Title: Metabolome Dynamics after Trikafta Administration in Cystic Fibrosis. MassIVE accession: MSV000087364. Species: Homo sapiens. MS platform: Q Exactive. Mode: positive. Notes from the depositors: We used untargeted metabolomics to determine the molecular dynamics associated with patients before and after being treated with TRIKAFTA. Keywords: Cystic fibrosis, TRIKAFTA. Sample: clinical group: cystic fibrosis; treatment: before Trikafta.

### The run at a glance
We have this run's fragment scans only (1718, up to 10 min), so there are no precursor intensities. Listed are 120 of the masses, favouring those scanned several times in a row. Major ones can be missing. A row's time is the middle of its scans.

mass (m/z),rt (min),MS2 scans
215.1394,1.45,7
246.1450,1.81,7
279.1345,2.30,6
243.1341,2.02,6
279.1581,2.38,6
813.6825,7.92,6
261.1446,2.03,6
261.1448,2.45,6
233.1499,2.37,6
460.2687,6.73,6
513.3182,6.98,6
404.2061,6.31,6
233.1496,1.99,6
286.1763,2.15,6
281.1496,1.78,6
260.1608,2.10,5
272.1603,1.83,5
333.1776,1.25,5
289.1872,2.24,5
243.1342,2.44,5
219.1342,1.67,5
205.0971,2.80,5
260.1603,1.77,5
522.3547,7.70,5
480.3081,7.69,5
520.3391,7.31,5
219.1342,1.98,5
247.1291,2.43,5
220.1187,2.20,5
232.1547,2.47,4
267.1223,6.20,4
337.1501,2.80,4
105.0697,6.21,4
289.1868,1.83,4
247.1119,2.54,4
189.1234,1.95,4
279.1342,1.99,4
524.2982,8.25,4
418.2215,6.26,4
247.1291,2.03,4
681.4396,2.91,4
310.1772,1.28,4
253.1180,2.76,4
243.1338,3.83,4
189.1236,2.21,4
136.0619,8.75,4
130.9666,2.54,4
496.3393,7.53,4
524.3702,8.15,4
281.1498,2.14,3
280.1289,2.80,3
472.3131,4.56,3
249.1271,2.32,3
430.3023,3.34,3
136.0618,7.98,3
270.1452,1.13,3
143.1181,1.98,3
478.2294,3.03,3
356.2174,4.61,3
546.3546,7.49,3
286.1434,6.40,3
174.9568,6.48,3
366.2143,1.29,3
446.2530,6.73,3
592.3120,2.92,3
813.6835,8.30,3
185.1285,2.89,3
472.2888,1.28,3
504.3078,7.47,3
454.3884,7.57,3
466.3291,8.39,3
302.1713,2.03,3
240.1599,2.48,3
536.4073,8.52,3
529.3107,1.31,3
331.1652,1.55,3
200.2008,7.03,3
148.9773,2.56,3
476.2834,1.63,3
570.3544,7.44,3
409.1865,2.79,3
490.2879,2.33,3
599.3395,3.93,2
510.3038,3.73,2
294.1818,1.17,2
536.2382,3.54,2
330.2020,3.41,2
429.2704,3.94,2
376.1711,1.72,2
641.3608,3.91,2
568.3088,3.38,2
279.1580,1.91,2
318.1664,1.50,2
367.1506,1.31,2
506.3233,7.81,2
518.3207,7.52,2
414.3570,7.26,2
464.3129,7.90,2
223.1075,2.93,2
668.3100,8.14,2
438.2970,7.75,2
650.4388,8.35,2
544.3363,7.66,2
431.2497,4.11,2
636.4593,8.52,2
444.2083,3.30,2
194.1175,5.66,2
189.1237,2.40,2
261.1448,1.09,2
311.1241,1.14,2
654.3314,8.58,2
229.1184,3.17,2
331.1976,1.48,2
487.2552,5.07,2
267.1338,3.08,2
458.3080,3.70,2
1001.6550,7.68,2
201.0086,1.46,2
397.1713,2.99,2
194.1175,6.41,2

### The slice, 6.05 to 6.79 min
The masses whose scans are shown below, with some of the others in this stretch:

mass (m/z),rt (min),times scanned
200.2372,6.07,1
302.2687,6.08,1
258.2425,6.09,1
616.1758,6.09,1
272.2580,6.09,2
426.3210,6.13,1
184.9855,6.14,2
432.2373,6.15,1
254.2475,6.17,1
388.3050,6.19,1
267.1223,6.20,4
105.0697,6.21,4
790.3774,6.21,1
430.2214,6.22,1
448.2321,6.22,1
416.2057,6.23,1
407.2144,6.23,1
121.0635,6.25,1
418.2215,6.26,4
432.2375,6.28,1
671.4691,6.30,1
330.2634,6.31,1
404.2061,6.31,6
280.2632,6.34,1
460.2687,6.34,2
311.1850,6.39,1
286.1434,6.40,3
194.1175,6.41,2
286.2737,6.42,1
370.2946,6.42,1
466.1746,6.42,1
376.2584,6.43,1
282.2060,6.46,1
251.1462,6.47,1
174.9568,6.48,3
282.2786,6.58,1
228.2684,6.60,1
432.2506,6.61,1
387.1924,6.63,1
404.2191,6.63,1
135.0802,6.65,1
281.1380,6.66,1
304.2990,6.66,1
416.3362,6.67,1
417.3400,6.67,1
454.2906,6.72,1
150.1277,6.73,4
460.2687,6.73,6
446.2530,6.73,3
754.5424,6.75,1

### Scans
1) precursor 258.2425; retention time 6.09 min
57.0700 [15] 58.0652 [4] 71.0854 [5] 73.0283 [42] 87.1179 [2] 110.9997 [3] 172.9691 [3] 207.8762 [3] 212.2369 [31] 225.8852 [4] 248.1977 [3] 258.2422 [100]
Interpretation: Likely formula C15H31NO2 ([M+H]+, ion C15H32NO2+). Estimated probability 0.84.
Peak formulas, by exact mass: 258.2422: C15H32NO2+ precursor | 212.2369: C14H30N+ (CH2O2 lost) | 73.0283: C3H5O2+ | 71.0854: C5H11+ | 58.0652: C3H8N+ | 57.0700: C4H9+

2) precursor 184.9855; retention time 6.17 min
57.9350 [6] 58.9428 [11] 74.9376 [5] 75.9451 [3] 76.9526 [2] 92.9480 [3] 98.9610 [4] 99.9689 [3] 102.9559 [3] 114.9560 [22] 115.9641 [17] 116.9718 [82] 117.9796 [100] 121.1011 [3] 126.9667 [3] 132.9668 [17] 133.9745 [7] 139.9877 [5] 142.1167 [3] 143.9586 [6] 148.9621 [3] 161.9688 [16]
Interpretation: Reads as inorganic or metal-containing ion. Estimated probability 0.80.

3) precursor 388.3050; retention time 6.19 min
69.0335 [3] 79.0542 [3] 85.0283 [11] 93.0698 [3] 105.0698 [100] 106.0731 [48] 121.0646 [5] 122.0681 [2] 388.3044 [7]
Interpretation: Small ions: 105.0698 C8H9+, 85.0283 C4H5O2+.

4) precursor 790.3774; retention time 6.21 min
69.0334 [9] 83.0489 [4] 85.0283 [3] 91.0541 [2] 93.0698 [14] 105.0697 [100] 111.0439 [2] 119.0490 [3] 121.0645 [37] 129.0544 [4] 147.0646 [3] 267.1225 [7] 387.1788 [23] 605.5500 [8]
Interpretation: Small ions: 105.0697 C8H9+, 93.0698 C7H9+.

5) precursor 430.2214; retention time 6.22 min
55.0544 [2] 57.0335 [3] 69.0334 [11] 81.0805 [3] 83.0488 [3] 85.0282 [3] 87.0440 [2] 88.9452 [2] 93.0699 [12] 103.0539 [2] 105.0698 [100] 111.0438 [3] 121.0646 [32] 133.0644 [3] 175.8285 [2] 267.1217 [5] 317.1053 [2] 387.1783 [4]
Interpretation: Small ions: 105.0698 C8H9+, 93.0699 C7H9+. Tentative formulas, best first: C24H32NO6+, score 0.43.

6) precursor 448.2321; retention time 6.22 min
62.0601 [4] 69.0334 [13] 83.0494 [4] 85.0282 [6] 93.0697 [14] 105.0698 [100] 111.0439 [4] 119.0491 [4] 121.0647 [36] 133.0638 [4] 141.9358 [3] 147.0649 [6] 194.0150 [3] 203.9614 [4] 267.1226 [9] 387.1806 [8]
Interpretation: Tentative formulas, best first: C24H34NO7+, score 0.77. Assuming C24H34NO7+: assigned ions: 387.1806 C22H27O6+, 267.1226 C14H19O5+, 147.0649 C6H11O4+, 133.0638 C9H9O+, 121.0647 C8H9O+, 105.0698 C8H9+, 93.0697 C7H9+, 85.0282 C4H5O2+, 69.0334 C4H5O+.

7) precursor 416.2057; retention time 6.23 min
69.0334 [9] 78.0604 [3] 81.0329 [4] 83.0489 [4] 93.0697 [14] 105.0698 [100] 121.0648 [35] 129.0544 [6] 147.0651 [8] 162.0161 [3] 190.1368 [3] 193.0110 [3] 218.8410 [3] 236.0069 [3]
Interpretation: Tentative formulas, best first: C23H30NO6+, score 0.66. Assuming C23H30NO6+: peaks explained: 147.0651 C6H11O4+, 129.0544 C6H9O3+, 121.0648 C8H9O+, 105.0698 C8H9+, 93.0697 C7H9+, 69.0334 C4H5O+.

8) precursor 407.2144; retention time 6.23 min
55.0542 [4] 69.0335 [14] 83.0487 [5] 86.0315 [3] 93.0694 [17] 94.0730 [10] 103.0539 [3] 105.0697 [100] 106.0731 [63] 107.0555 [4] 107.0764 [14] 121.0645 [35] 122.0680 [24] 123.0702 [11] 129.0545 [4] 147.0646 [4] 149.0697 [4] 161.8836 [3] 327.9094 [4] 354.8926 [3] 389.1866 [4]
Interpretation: Small ions: 105.0697 C8H9+, 93.0694 C7H9+, 69.0335 C4H5O+.

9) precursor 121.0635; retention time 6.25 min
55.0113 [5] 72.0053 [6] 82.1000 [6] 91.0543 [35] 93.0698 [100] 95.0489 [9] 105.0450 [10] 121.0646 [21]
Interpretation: Small ions: 93.0698 C7H9+, 91.0543 C7H7+.

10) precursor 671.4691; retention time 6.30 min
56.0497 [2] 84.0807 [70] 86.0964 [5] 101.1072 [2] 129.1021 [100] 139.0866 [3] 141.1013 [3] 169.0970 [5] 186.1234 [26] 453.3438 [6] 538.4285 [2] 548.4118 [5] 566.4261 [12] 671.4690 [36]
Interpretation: Likely formula C33H62N6O8 ([M+H]+, ion C33H63N6O8+). Estimated probability 0.84. Likely class: Polypeptides.
Peak formulas, by exact mass: 671.4690: C33H63N6O8+ precursor | 566.4261: C30H56N5O5+ | 548.4118: C29H58NO8+ | 186.1234: C8H16N3O2+ | 169.0970: C8H13N2O2+ | 129.1021: C6H13N2O+ | 86.0964: C5H12N+ | 84.0807: C5H10N+

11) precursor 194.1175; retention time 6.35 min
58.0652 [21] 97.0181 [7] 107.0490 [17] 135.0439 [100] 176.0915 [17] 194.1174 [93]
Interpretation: Tentatively (4-carboxyphenyl)methyl-trimethylazanium, C[N+](C)(C)Cc1ccc(C(=O)O)cc1 (C11H16NO2, [M]+). Estimated probability 0.57.
Peak formulas, by exact mass: 194.1174: C11H16NO2+ precursor | 135.0439: C8H7O2+ (C3H9N lost) | 107.0490: C7H7O+ (C4H9NO lost) | 58.0652: C3H8N+
Possible structures for C11H16NO2 [M]+ (probability): (4-carboxyphenyl)methyl-trimethylazanium, C[N+](C)(C)Cc1ccc(C(=O)O)cc1: 0.57 | (3-carboxyphenyl)methyl-trimethylazanium, C[N+](C)(C)Cc1cccc(C(=O)O)c1: 0.06 | not listed: 0.37

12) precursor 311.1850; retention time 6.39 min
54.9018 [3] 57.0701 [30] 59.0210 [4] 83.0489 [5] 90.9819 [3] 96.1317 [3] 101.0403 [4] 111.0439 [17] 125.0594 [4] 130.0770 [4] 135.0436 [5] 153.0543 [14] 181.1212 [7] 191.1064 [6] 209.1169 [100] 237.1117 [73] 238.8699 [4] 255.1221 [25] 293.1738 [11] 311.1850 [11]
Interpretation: Likely formula C17H26O5 ([M+H]+, ion C17H27O5+). Estimated probability 0.89.
Peak formulas, by exact mass: 311.1850: C17H27O5+ precursor | 293.1738: C17H25O4+ (H2O lost) | 255.1221: C13H19O5+ (C4H8 lost) | 237.1117: C13H17O4+ (C4H10O lost) | 209.1169: C12H17O3+ | 191.1064: C12H15O2+ | 181.1212: C11H17O2+ | 153.0543: C8H9O3+ | 135.0436: C8H7O2+ | 125.0594: C7H9O2+ | 111.0439: C6H7O2+ | 83.0489: C5H7O+ | 57.0701: C4H9+

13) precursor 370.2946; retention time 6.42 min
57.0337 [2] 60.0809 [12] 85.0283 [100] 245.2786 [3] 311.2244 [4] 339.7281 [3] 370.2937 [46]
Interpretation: Likely formula C21H40NO4 ([M]+, ion C21H40NO4+). Estimated probability 0.88. Likely class: Fatty Acyls.
Peak formulas, by exact mass: 370.2937: C21H40NO4+ precursor | 85.0283: C4H5O2+ | 60.0809: C3H10N+

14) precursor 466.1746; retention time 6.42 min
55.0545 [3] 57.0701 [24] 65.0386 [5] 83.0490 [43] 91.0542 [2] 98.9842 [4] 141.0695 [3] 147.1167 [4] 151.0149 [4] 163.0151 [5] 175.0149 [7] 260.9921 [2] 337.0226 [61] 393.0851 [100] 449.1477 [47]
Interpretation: Precursor loses NH3 to 449.1477. Small ions: 65.0386 C5H5+, 57.0701 C4H9+.

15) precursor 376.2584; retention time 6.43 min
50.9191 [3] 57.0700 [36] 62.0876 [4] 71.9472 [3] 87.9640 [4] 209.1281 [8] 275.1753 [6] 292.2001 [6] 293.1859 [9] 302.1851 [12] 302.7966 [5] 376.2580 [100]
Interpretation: Likely CC(C)(C)C(=O)Nc1cc(NC(=O)C(C)(C)C)cc(NC(=O)C(C)(C)C)c1 (C21H33N3O3, [M+H]+). Estimated probability 0.72. Likely class: Benzene and substituted derivatives.
Peak formulas, by exact mass: 376.2580: C21H34N3O3+ precursor | 302.1851: C17H24N3O2+ (C4H10O lost) | 293.1859: C16H25N2O3+ (C5H9N lost) | 292.2001: C16H26N3O2+ from *Nc1cc(NC(=O)C(C)(C)C)cc(NC(=O)C(C)(C)C)c1 | 275.1753: C16H23N2O2+ from *c1cc(NC(=O)C(C)(C)C)cc(NC(=O)C(C)(C)C)c1 | 209.1281: C11H17N2O2+ | 57.0700: C4H9+ from *C(C)(C)C
Possible structures for C21H33N3O3 [M+H]+ (probability): CC(C)(C)C(=O)Nc1cc(NC(=O)C(C)(C)C)cc(NC(=O)C(C)(C)C)c1: 0.72 | not listed: 0.28

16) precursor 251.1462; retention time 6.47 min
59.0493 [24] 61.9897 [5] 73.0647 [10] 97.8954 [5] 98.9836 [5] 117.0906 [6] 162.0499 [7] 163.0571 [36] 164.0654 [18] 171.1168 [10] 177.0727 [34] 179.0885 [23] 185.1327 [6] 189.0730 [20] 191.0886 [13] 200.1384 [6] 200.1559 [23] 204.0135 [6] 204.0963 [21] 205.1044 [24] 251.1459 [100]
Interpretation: Tentative composition C15H23OS+. Estimated probability 0.87.
Peak formulas, by exact mass: 251.1459: C15H23OS+ precursor | 205.1044: C13H17S+ (C2H6O lost) | 204.0963: C13H16S+• | 200.1559: C15H20+• | 191.0886: C12H15S+ (C3H8O lost) | 189.0730: C12H13S+ | 185.1327: C14H17+ | 179.0885: C11H15S+ (C4H8O lost) | 177.0727: C11H13S+ (C4H10O lost) | 171.1168: C13H15+ | 164.0654: C10H12S+• | 163.0571: C10H11S+ (C5H12O lost) | 162.0499: C10H10S+• | 73.0647: C4H9O+ | 59.0493: C3H7O+

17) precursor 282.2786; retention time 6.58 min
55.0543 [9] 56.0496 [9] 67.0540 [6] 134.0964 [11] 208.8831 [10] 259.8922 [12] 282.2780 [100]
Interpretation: Tentative composition C18H36NO+.

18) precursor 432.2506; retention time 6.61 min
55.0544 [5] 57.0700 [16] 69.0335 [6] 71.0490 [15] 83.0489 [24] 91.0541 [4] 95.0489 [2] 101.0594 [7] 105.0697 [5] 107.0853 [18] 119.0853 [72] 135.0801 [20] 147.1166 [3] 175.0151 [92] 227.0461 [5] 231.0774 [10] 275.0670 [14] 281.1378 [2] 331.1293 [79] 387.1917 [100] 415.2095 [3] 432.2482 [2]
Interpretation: Precursor loses C2H7N to 387.1917. Small ions: 119.0853 C9H11+, 107.0853 C8H11+, 69.0335 C4H5O+, 57.0700 C4H9+. Tentative formulas, best first: C21H39NO6P+, score 0.30.

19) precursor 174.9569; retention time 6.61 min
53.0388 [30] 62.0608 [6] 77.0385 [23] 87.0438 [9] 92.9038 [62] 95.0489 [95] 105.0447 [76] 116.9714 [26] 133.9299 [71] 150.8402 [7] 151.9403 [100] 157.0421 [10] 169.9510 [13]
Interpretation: Reads as inorganic or metal-containing ion. A better scan would help confirm this. Estimated probability 0.78.

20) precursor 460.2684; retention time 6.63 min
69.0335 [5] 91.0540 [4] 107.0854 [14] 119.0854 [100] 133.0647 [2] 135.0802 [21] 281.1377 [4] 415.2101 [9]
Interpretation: Tentative formulas, best first: C26H38NO6+, score 0.74. Assuming C26H38NO6+: assigned ions: 415.2101 C24H31O6+, 281.1377 C15H21O5+, 135.0802 C9H11O+, 119.0854 C9H11+, 107.0854 C8H11+, 69.0335 C4H5O+. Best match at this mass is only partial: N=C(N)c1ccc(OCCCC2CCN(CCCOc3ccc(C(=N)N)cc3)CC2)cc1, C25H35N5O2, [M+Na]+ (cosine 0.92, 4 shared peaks).

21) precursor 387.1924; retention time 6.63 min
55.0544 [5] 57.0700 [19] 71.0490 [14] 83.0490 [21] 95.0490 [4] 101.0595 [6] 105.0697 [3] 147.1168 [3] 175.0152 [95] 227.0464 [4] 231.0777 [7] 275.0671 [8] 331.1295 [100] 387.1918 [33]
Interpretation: Tentative composition C21H27N2O5+. Estimated probability 0.75.
Peak formulas, by exact mass: 387.1918: C21H27N2O5+ precursor | 331.1295: C17H19N2O5+ (C4H8 lost) | 275.0671: C13H11N2O5+ | 101.0595: C5H9O2+ | 83.0490: C5H7O+ | 71.0490: C4H7O+ | 57.0700: C4H9+ | 55.0544: C4H7+

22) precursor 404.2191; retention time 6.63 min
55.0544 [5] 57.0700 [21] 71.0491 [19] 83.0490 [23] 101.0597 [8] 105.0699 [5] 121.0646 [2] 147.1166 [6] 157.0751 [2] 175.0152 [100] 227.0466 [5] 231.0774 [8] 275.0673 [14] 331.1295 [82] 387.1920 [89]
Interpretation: Reads as metal adduct ion. Estimated probability 0.57.

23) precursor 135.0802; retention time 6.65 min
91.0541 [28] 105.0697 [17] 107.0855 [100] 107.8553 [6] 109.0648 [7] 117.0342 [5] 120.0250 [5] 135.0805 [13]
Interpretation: Likely formula C9H10O ([M+H]+, ion C9H11O+). Estimated probability 0.87.
Peak formulas, by exact mass: 135.0805: C9H11O+ precursor | 109.0648: C7H9O+ (C2H2 lost) | 107.0855: C8H11+ (CO lost) | 105.0697: C8H9+ (CH2O lost) | 91.0541: C7H7+ (C2H4O lost)
Possible structures for C9H10O [M+H]+ (probability): 3,4-Dimethylbenzaldehyde, Cc1ccc(C=O)cc1C: 0.15 | 2,4-Dimethylbenzaldehyde, Cc1ccc(C=O)c(C)c1: 0.07 | 3,5-Dimethylbenzaldehyde, Cc1cc(C)cc(C=O)c1: 0.04 | not listed: 0.74

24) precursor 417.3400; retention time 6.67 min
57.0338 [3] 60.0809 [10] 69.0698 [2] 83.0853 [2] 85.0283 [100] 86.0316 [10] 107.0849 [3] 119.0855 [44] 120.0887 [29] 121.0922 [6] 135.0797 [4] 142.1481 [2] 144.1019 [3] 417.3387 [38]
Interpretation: Tentatively the lipid CAR 16:0;O (C23H45NO5, [M+H]+). The selected precursor is its M+1 isotope peak. Estimated probability 0.65.

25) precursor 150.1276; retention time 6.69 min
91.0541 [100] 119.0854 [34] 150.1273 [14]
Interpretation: Ion formula C10H16N+; adduct and structure open. Estimated probability 1.00.
Peak formulas, by exact mass: 150.1273: C10H16N+ precursor | 119.0854: C9H11+ (CH5N lost) | 91.0541: C7H7+ (C3H9N lost)

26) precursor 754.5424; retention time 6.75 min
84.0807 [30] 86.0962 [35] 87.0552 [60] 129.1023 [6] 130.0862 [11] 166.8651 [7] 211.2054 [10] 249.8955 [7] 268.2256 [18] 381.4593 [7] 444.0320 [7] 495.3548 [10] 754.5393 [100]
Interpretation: Likely formula C38H71N7O8 ([M+H]+, ion C38H72N7O8+). Estimated probability 0.87.
Peak formulas, by exact mass: 754.5393: C38H72N7O8+ precursor | 495.3548: C26H47N4O5+ | 268.2256: C16H30NO2+ | 211.2054: C14H27O+ | 130.0862: C6H12NO2+ | 129.1023: C6H13N2O+ | 87.0552: C3H7N2O+ | 86.0962: C5H12N+ | 84.0807: C5H10N+

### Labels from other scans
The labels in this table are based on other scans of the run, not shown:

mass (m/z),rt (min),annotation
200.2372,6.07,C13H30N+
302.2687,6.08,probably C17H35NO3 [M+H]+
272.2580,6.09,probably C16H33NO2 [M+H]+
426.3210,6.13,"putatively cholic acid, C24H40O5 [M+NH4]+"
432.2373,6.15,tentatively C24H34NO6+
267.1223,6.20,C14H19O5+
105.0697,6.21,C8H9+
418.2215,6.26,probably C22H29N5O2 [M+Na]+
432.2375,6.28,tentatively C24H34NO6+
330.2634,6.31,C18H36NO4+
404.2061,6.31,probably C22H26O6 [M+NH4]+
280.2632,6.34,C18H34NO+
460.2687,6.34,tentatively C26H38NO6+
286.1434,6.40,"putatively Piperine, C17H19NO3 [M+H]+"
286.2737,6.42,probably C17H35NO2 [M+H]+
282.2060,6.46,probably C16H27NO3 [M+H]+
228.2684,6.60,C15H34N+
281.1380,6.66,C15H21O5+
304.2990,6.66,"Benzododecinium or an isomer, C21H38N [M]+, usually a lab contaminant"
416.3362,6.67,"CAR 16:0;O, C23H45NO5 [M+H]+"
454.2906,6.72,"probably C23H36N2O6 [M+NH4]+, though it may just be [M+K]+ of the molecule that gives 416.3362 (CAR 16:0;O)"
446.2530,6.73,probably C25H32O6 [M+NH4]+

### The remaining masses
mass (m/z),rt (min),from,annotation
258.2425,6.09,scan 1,probably C15H31NO2 [M+H]+
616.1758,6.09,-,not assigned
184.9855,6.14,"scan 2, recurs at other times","probably an inorganic or metal-containing ion (perhaps background, or a peak's tail)"
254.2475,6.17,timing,probably [M+H-H2O]+ of the molecule that gives 272.2580 (C16H33NO2)
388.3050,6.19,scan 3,not assigned
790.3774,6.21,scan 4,not assigned
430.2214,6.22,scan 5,not assigned
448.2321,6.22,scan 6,not assigned
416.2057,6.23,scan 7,not assigned
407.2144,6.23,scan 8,not assigned
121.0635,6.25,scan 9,not assigned
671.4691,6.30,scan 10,probably C33H62N6O8 [M+H]+
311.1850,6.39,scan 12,probably C17H26O5 [M+H]+
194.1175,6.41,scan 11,"tentatively (4-carboxyphenyl)methyl-trimethylazanium, C11H16NO2 [M]+, usually a lab contaminant"
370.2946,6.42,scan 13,probably C21H40NO4 [M]+
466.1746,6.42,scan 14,not assigned
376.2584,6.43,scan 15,"likely CC(C)(C)C(=O)Nc1cc(NC(=O)C(C)(C)C)cc(NC(=O)C(C)(C)C)c1, C21H33N3O3 [M+H]+, usually a lab contaminant"
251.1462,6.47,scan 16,tentatively C15H23OS+
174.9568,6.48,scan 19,probably an inorganic or metal-containing ion
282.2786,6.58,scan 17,tentatively C18H36NO+
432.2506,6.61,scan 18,not assigned
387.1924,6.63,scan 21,tentatively C21H27N2O5+
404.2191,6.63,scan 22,probably a metal adduct ion
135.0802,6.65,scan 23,probably C9H10O [M+H]+
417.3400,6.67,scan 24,perhaps an isotope peak of C23H46NO5+
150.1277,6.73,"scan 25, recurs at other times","C10H16N+ (perhaps background, or a peak's tail)"
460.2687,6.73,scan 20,not assigned
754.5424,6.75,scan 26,probably C38H71N7O8 [M+H]+

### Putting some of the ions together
- At 6.09 min, 2 masses probably come from one molecule, C16H33NO2: 272.2580 [M+H]+ and 254.2475 [M+H-H2O]+.